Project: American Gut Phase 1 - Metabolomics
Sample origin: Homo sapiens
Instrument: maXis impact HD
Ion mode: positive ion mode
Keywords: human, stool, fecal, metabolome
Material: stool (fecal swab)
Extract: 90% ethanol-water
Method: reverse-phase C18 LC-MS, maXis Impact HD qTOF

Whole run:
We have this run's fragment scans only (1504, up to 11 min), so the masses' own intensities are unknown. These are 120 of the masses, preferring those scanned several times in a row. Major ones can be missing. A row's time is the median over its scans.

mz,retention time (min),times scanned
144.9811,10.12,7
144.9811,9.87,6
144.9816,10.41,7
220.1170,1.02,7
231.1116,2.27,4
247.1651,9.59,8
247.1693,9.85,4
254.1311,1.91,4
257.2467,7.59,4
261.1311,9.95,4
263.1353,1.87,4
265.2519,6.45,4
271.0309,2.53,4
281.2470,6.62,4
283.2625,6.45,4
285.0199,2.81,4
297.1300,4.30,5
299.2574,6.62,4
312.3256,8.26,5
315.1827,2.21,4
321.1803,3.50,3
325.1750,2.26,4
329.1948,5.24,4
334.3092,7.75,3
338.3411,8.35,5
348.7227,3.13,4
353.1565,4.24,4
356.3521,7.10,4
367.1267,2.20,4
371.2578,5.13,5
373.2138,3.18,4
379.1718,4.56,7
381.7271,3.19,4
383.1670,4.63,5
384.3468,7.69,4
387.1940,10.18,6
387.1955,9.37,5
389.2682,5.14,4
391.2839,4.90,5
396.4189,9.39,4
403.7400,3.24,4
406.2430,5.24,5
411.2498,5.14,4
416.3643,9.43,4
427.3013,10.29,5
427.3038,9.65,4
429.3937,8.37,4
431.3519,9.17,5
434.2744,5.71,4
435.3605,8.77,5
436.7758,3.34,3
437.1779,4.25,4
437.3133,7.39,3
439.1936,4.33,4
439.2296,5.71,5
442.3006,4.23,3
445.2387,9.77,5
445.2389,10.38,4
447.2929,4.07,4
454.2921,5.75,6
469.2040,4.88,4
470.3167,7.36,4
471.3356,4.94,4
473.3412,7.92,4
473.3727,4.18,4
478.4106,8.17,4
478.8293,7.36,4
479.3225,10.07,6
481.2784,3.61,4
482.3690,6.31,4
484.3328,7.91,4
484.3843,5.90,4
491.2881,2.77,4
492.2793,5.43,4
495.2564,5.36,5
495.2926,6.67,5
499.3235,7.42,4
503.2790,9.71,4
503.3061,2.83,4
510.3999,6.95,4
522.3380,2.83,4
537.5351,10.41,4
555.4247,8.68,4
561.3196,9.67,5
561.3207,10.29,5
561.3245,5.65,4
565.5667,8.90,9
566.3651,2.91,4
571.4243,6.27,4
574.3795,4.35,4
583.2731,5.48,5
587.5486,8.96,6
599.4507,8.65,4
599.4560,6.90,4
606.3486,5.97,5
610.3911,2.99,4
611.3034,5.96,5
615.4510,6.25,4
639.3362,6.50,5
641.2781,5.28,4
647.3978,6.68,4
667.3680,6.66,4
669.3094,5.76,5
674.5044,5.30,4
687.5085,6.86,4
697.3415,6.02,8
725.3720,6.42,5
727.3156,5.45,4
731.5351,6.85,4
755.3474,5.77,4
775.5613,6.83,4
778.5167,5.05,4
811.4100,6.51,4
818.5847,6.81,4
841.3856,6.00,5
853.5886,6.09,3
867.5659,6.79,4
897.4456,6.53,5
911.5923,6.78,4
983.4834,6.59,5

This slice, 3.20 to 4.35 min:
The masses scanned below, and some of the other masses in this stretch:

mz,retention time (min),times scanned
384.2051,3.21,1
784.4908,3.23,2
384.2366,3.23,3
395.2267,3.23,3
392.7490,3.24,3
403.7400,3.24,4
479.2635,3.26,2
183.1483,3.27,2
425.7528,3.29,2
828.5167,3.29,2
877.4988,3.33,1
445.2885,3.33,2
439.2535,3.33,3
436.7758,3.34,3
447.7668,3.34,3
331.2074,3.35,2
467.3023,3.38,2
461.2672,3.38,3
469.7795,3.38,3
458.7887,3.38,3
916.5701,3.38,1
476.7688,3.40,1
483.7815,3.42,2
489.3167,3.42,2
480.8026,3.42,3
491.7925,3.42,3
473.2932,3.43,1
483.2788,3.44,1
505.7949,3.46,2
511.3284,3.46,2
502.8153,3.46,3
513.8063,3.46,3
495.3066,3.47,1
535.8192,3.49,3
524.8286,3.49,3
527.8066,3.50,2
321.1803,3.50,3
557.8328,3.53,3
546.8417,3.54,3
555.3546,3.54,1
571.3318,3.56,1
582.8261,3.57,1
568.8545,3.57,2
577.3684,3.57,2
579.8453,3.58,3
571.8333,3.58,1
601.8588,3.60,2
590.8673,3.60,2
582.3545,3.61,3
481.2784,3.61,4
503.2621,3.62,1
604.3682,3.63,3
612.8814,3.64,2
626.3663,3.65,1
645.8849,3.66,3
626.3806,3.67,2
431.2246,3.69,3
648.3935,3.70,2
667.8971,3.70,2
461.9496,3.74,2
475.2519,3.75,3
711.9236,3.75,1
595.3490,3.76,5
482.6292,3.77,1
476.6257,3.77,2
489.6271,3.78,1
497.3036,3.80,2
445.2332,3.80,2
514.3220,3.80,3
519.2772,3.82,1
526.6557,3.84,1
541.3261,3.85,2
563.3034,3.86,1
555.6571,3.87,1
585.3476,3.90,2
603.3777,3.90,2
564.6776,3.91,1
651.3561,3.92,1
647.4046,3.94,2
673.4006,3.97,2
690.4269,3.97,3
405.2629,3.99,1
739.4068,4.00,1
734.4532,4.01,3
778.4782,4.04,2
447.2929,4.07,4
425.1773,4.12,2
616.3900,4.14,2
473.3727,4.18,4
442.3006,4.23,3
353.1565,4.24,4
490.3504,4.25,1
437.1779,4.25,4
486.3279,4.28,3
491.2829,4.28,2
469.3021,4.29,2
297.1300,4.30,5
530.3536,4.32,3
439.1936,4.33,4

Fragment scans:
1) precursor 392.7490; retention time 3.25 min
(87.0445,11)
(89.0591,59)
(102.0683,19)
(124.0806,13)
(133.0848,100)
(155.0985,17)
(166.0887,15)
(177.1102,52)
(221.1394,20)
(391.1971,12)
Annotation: By mass alone: 89.0591 C4H9O2+, 87.0445 C4H7O2+.

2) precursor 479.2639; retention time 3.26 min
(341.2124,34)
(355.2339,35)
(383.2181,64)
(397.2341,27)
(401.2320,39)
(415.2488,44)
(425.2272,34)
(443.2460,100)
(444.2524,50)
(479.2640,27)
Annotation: Best ion formula, uncertain: C26H39O8+. This scan alone may not settle the call.

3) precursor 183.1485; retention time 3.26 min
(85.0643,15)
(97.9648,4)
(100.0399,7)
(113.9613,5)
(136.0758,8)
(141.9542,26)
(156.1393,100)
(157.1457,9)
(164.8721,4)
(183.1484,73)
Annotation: C10H19N2O+; most likely C10H18N2O as [M+H]+. No structure assigned.

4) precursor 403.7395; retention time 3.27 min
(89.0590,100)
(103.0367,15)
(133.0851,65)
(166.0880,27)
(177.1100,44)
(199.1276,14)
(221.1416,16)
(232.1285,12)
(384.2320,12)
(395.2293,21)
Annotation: By mass alone: 89.0590 C4H9O2+.

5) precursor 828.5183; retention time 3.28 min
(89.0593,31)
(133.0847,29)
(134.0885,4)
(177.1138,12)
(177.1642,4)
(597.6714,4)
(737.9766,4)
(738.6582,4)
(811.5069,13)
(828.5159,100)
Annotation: Best ion formula, uncertain: C36H78NO19+.
Annotated peaks: 89.0593 C4H9O2+; 133.0847 C6H13O3+; 177.1138 C11H15NO+•; 177.1642 C13H21+; 828.5159 C36H78NO19+ precursor

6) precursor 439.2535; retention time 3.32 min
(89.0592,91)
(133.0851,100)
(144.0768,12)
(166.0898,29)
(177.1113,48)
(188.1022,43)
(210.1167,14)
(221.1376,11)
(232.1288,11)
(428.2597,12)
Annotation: Best ion formula, uncertain: C20H39O10+. Another ion of the same compound would help confirm this.
Annotated peaks: 89.0592 C4H9O2+; 133.0851 C6H13O3+; 177.1113 C8H17O4+; 221.1376 C10H21O5+

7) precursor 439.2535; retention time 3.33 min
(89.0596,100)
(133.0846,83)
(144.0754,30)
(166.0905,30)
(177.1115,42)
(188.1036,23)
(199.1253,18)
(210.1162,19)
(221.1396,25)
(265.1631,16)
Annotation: Best ion formula, uncertain: C20H39O10+. Another ion of the same compound would help confirm this.

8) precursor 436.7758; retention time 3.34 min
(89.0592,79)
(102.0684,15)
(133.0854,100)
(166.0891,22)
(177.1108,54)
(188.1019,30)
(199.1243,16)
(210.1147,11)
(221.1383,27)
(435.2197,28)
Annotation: By mass alone: 89.0592 C4H9O2+.

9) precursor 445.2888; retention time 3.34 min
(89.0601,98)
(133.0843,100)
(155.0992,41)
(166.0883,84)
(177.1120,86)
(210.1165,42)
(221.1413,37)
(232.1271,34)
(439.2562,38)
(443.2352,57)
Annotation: By mass alone: 89.0601 C4H9O2+.

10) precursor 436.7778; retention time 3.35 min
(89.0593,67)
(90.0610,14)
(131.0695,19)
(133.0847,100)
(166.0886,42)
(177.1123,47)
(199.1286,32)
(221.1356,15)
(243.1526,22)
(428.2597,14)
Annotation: By mass alone: 89.0593 C4H9O2+.

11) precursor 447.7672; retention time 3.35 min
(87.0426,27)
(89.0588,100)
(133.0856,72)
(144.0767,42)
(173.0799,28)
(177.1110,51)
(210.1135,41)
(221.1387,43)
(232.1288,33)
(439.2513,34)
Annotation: By mass alone: 89.0588 C4H9O2+.

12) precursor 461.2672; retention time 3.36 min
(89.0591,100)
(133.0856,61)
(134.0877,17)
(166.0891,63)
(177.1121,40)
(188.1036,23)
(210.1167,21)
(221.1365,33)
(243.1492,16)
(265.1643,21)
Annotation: By mass alone: 89.0591 C4H9O2+. Candidate ion formulas, none certain: C22H41N2O6S+ 0.10.

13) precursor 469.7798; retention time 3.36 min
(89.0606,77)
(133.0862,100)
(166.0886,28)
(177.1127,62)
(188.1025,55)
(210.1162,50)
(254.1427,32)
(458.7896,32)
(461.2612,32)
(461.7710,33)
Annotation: By mass alone: 133.0862 C6H13O3+.

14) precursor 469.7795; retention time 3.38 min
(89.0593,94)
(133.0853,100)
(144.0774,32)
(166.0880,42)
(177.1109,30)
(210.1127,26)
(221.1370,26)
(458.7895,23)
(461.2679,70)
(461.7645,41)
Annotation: By mass alone: 89.0593 C4H9O2+.

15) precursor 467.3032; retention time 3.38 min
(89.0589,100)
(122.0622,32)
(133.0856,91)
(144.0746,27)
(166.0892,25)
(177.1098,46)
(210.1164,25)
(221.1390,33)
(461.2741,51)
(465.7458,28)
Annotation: Best ion formula, uncertain: C26H43O7+. This scan alone may not settle the call. Much of the strong signal is not assigned to this ion.

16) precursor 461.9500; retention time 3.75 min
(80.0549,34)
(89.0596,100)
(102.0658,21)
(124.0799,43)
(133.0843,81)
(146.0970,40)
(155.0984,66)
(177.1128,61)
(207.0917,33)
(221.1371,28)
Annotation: By mass alone: 146.0970 C10H12N+, 89.0596 C4H9O2+.

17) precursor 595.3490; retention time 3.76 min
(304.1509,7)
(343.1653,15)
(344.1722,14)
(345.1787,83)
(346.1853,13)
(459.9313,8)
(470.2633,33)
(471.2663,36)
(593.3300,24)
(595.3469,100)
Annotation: Best ion formula, uncertain: C33H47N4O6+. Class: Tetrapyrroles and derivatives.
Annotated peaks: 304.1509 C12H22N3O6+; 343.1653 C19H23N2O4+; 344.1722 C19H24N2O4+•; 345.1787 C19H25N2O4+; 346.1853 C14H26N4O6+•; 470.2633 C26H36N3O5+; 595.3469 C33H47N4O6+ precursor

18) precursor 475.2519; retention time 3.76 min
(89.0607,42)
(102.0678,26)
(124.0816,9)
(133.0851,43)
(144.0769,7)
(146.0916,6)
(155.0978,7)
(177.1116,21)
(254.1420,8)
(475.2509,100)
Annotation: C21H40NaO10+; most likely C21H40O10 as [M+Na]+. No structure assigned. Another ion of the same compound would help confirm this.
Annotated peaks: 133.0851 C6H13O3+; 177.1116 C8H17O4+; 475.2509 C21H40NaO10+ precursor

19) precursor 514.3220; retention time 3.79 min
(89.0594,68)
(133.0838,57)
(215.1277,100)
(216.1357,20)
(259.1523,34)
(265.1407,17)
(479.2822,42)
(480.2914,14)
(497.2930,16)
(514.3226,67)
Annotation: C23H48NO11+; most likely C23H44O11 as [M+NH4]+. No structure assigned.
Possible structures for C23H44O11 [M+NH4]+ (probability): O=C(O)CCCCCCCC(=O)OCCOCCOCCOCCOCCOCCOCCO (in silico) 0.20; other 0.80
Annotated peaks: 89.0594 C4H9O2+; 215.1277 C11H19O4+; 259.1523 C13H23O5+; 479.2822 C23H43O10+; 497.2930 C23H45O11+; 514.3226 C23H48NO11+ precursor

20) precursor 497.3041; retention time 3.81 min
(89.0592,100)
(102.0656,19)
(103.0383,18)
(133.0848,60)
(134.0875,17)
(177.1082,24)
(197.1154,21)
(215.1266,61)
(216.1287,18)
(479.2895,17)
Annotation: By mass alone: 103.0383 C4H7O3+, 102.0656 C3H8N3O+, 89.0592 C4H9O2+.

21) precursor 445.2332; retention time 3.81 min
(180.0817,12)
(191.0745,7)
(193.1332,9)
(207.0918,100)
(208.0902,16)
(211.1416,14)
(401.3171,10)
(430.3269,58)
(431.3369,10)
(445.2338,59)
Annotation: Best ion formula, uncertain: C25H29N6O2+.
Possible structures for C25H28N6O2 [M+H]+ (probability): CCCc1nc(C(C)(C)O)c(C(C)=O)n1Cc1ccc(-c2ccccc2-c2nn[nH]n2)cc1 0.08; CCCc1nc(C(C)C)c(C(=O)OC)n1Cc1ccc(-c2ccccc2-c2nn[nH]n2)cc1 (in silico) 0.04; other 0.88
Annotated peaks: 193.1332 C11H17N2O+; 207.0918 C14H11N2+; 211.1416 C9H17N5O+•; 445.2338 C25H29N6O2+ precursor

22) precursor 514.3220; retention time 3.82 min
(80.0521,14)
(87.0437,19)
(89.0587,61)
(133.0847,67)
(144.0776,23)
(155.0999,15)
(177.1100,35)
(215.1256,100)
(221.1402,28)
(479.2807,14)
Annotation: Composition C23H48NO11+; not identified further.

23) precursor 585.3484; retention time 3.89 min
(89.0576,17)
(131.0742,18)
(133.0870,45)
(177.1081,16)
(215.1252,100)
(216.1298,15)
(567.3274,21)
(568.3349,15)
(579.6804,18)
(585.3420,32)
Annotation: Best ion formula, uncertain: C27H53O13+. This scan alone may not settle the call. Much of the strong signal is not assigned to this ion.

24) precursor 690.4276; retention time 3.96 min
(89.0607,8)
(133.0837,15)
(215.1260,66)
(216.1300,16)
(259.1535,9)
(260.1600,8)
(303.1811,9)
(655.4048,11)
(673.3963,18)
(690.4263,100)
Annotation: C31H64NO15+; most likely C31H60O15 as [M+NH4]+. No structure assigned. This scan alone may not settle the call.
Possible structures for C31H60O15 [M+NH4]+ (probability): O=C(O)CCCCCCCC(=O)OCCOCCOCCOCCOCCOCCOCCOCCOCCOCCOCCO (in silico) 0.16; other 0.84
Annotated peaks: 215.1260 C11H19O4+; 259.1535 C13H23O5+; 303.1811 C15H27O6+; 673.3963 C31H61O15+; 690.4263 C31H64NO15+ precursor

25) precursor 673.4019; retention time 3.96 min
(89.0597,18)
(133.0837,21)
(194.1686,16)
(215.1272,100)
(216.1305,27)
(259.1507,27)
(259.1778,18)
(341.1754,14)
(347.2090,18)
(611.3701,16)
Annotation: Appears at about the same time as scan 24, and together they fit one molecule, C31H60O15, as [M+NH4]+ there and [M+H]+ here. So this ion is probably C31H61O15+.

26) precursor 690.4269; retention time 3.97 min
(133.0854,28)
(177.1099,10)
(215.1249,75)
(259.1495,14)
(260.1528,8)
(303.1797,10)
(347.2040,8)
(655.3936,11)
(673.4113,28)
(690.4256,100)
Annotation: Best ion formula, uncertain: C31H64NO15+. This scan alone may not settle the call.

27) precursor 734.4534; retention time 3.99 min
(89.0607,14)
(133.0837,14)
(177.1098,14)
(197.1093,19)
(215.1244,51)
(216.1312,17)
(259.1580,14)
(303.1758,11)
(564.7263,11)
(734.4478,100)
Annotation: Composition C33H68NO16+; not identified further. This scan alone may not settle the call.

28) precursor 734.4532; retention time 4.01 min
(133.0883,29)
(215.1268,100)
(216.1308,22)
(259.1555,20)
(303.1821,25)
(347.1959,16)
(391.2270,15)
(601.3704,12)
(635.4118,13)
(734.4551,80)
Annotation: Composition C33H68NO16+; not identified further. This scan alone may not settle the call.
Annotated peaks: 215.1268 C11H19O4+; 259.1555 C16H21NO2+•; 303.1821 C18H25NO3+•; 391.2270 C26H31O3+; 734.4551 C33H68NO16+ precursor

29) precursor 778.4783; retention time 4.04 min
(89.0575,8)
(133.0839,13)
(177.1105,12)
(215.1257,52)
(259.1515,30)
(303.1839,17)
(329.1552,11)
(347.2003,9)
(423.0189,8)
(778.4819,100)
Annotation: Composition C35H72NO17+; not identified further. This scan alone may not settle the call.

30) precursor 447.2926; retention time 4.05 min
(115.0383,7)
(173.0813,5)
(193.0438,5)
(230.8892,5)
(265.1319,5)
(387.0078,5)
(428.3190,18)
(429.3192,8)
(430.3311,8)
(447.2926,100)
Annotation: Best ion formula, uncertain: C21H44NaO8+. Another ion of the same compound would help confirm this.

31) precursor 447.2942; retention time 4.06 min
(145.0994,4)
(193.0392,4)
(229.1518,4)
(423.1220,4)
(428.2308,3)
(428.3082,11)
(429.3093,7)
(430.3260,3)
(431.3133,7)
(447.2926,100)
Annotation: Best ion formula, uncertain: C21H44NaO8+. Another ion of the same compound would help confirm this.

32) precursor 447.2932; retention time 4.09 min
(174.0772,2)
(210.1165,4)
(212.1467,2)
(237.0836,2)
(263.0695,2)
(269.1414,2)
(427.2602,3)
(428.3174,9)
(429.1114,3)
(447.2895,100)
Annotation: Best ion formula, uncertain: C21H44NaO8+. Another ion of the same compound would help confirm this.

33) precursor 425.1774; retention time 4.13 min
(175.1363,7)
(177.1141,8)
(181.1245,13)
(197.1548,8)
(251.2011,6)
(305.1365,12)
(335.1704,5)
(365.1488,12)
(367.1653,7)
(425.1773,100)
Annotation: Best ion formula, uncertain: C19H30NaO9+. This scan alone may not settle the call.

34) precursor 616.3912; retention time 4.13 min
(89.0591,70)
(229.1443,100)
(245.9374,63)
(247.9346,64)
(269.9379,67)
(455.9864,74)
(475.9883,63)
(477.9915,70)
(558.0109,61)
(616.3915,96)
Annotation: Best ion formula, uncertain: C28H58NO13+. This scan alone may not settle the call. Much of the strong signal is not assigned to this ion.

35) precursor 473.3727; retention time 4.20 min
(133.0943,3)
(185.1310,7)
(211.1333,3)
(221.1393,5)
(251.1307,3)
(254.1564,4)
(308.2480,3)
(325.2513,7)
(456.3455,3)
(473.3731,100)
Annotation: Neutral losses: NH3 to 456.3455.

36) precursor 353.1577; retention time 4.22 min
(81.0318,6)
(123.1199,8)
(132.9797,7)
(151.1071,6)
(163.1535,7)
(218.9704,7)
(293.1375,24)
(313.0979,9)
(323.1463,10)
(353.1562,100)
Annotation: Best ion formula, uncertain: C16H26NaO7+. This scan alone may not settle the call.

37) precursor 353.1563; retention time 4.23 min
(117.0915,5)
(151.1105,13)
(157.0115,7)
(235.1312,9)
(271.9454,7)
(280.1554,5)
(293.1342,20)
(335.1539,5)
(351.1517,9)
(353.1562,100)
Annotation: Best ion formula, uncertain: C16H26NaO7+.

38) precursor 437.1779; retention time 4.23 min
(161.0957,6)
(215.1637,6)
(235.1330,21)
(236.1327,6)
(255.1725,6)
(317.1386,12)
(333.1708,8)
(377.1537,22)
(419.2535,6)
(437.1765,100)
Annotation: Best ion formula, uncertain: C20H30NaO9+.

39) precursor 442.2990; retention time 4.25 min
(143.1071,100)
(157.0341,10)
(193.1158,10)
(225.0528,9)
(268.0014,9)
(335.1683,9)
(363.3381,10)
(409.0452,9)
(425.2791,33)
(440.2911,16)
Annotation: [M+NH4]+ of C20H40O9; best candidate, uncertain: CCCCCC(=O)OCCOCCOCCOCCOCCOCCOCCO. This scan alone may not settle the call.
Possible structures for C20H40O9 [M+NH4]+ (probability): CCCCCC(=O)OCCOCCOCCOCCOCCOCCOCCO 0.60; other 0.40
Annotated peaks: 143.1071 C8H15O2+

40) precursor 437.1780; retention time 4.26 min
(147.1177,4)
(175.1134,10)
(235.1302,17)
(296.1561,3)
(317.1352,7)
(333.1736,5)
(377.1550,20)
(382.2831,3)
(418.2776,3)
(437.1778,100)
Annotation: Composition C20H30NaO9+; not identified further.

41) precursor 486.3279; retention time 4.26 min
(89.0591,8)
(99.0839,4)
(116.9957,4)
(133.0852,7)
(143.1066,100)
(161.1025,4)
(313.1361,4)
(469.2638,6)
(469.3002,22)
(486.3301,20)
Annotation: Best ion formula, uncertain: C22H48NO10+. Another ion of the same compound would help confirm this.
Annotated peaks: 89.0591 C4H9O2+; 133.0852 C6H13O3+; 143.1066 C8H15O2+; 469.3002 C22H45O10+; 486.3301 C22H48NO10+ precursor

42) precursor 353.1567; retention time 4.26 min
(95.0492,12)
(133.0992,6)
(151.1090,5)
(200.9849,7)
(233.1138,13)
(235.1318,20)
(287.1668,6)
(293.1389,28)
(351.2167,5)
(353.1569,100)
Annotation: Best ion formula, uncertain: C16H26NaO7+.
Annotated peaks: 95.0492 C6H7O+; 151.1090 C8H16NaO+; 233.1138 C12H18NaO3+; 235.1318 C14H19O3+; 293.1389 C16H21O5+; 353.1569 C16H26NaO7+ precursor

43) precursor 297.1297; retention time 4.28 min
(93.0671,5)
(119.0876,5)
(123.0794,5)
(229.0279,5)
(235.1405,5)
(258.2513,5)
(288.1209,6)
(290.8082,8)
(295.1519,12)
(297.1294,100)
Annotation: Composition C13H22NaO6+; not identified further. This scan alone may not settle the call.

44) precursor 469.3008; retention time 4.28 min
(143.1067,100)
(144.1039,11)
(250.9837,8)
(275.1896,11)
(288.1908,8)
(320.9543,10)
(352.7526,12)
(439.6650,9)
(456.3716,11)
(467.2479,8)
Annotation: Composition C22H45O10+; not identified further. This scan alone may not settle the call.
Annotated peaks: 143.1067 C8H15O2+

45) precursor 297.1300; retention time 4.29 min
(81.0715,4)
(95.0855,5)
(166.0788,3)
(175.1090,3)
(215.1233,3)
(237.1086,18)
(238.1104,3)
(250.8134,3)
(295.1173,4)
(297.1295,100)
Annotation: Composition C13H22NaO6+; not identified further. This scan alone may not settle the call.

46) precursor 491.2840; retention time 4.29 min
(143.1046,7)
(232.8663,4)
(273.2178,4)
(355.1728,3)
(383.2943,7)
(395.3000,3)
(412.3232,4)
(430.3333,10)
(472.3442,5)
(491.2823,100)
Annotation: Best ion formula, uncertain: C22H44NaO10+. Another ion of the same compound would help confirm this.

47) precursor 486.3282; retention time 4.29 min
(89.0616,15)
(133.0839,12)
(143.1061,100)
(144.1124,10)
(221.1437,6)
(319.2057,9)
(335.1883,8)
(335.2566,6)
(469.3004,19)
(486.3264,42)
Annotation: Best ion formula, uncertain: C22H48NO10+. This scan alone may not settle the call.
Annotated peaks: 143.1061 C8H15O2+; 335.2566 C21H35O3+; 469.3004 C22H45O10+; 486.3264 C22H48NO10+ precursor

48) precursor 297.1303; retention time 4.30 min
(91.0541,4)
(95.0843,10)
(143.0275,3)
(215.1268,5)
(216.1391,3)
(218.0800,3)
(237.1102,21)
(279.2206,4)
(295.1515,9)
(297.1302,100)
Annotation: Best ion formula, uncertain: C13H22NaO6+.

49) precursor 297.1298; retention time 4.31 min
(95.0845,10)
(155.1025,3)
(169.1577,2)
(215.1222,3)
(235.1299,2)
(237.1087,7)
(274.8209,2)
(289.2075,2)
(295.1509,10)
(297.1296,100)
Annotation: Composition C13H22NaO6+; not identified further. This scan alone may not settle the call.

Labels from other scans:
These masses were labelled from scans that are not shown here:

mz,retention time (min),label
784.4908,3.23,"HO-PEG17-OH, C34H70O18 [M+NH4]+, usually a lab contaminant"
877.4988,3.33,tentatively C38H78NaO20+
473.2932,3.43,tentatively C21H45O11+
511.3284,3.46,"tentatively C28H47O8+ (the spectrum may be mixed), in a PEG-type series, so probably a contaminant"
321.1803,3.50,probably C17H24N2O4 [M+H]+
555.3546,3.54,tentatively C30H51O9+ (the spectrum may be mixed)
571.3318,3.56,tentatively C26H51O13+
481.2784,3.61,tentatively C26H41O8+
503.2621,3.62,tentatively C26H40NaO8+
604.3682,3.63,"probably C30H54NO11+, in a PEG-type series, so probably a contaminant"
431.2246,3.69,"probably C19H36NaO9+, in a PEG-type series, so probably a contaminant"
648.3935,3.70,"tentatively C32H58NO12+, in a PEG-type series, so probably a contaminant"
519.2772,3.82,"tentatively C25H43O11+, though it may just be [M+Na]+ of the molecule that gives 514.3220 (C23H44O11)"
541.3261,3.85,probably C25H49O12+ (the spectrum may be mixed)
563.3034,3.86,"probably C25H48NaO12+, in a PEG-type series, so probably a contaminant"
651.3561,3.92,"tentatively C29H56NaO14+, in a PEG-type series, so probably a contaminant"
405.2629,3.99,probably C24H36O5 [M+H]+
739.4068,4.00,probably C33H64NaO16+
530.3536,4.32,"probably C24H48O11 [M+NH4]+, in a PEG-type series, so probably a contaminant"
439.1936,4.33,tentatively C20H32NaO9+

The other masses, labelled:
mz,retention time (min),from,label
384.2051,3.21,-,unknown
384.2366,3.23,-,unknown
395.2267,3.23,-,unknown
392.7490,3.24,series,"probably a PEG-type polymer or detergent, in a series with steps of C2H4O"
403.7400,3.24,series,"probably a PEG-type polymer or detergent, in a series with steps of C2H4O"
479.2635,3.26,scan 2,tentatively C26H39O8+
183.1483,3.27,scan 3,probably C10H18N2O [M+H]+
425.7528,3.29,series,"probably a PEG-type polymer or detergent, in a series with steps of C2H4O"
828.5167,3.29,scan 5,tentatively C36H78NO19+
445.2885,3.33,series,"probably a PEG-type polymer or detergent, in a series with steps of C2H4O"
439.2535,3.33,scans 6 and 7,tentatively C20H39O10+
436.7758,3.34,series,"probably a PEG-type polymer or detergent, in a series with steps of C2H4O"
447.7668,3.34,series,"probably a PEG-type polymer or detergent, in a series with steps of C2H4O"
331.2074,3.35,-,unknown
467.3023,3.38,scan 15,"tentatively C26H43O7+ (the spectrum may be mixed), in a PEG-type series, so probably a contaminant"
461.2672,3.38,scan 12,unknown
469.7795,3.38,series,"probably a PEG-type polymer or detergent, in a series with steps of C2H4O"
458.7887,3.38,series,"probably a PEG-type polymer or detergent, in a series with steps of C2H4O"
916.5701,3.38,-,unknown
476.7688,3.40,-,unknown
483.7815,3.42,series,"probably a PEG-type polymer or detergent, in a series with steps of C2H4O"
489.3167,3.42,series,"probably a PEG-type polymer or detergent, in a series with steps of C2H4O"
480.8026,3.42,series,"probably a PEG-type polymer or detergent, in a series with steps of C2H4O"
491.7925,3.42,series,"probably a PEG-type polymer or detergent, in a series with steps of C2H4O"
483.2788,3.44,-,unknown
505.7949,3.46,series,"probably a PEG-type polymer or detergent, in a series with steps of C2H4O"
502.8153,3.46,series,"probably a PEG-type polymer or detergent, in a series with steps of C2H4O"
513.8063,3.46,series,"probably a PEG-type polymer or detergent, in a series with steps of C2H4O"
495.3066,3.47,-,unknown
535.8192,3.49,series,"probably a PEG-type polymer or detergent, in a series with steps of C2H4O"
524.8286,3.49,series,"probably a PEG-type polymer or detergent, in a series with steps of C2H4O"
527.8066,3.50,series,"probably a PEG-type polymer or detergent, in a series with steps of C2H4O"
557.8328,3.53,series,"probably a PEG-type polymer or detergent, in a series with steps of C2H4O"
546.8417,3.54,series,"probably a PEG-type polymer or detergent, in a series with steps of C2H4O"
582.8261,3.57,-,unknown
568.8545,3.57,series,"probably a PEG-type polymer or detergent, in a series with steps of C2H4O"
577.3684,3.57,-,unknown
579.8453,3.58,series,"probably a PEG-type polymer or detergent, in a series with steps of C2H4O"
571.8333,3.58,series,"probably a PEG-type polymer or detergent, in a series with steps of C2H4O"
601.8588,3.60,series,"probably a PEG-type polymer or detergent, in a series with steps of C2H4O"
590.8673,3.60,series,"probably a PEG-type polymer or detergent, in a series with steps of C2H4O"
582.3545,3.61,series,"probably a PEG-type polymer or detergent, in a series with steps of C2H4O"
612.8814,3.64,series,"probably a PEG-type polymer or detergent, in a series with steps of C2H4O"
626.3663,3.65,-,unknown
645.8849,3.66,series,"probably a PEG-type polymer or detergent, in a series with steps of C2H4O"
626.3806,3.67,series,"probably a PEG-type polymer or detergent, in a series with steps of C2H4O"
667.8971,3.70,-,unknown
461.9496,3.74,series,"probably a PEG-type polymer or detergent, in a series with steps of C2H4O"
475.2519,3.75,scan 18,"probably C21H40O10 [M+Na]+, in a PEG-type series, so probably a contaminant"
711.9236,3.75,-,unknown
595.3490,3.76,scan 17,tentatively C33H47N4O6+
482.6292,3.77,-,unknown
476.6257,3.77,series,"probably a PEG-type polymer or detergent, in a series with steps of C2H4O"
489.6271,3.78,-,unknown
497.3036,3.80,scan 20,unknown
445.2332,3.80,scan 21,tentatively C25H29N6O2+
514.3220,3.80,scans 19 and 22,probably C23H44O11 [M+NH4]+
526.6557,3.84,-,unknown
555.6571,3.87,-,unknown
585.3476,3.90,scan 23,tentatively C27H53O13+ (the spectrum may be mixed)
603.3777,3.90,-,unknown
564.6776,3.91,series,"probably a PEG-type polymer or detergent, in a series with steps of C2H4O"
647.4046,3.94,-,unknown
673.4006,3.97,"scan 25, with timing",probably [M+H]+ of the molecule that gives 690.4269 (C31H60O15)
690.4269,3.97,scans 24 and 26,probably C31H60O15 [M+NH4]+
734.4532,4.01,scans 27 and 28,probably C33H68NO16+
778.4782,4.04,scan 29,probably C35H72NO17+
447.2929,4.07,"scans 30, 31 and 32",tentatively C21H44NaO8+
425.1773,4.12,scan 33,tentatively C19H30NaO9+
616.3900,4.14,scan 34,tentatively C28H58NO13+ (the spectrum may be mixed)
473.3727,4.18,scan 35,unknown
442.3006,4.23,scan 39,"tentatively CCCCCC(=O)OCCOCCOCCOCCOCCOCCOCCO, C20H40O9 [M+NH4]+, usually a lab contaminant"
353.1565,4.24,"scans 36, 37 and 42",tentatively C16H26NaO7+
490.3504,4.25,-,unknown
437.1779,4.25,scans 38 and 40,tentatively C20H30NaO9+
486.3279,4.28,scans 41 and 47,"tentatively C22H48NO10+, in a PEG-type series, so probably a contaminant"
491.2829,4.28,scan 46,tentatively C22H44NaO10+
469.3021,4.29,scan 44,probably C22H45O10+
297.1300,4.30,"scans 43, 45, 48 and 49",probably C13H22NaO6+

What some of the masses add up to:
- At 3.97 min, 2 masses probably come from one molecule, C31H60O15: 690.4269 [M+NH4]+ and 673.4006 [M+H]+.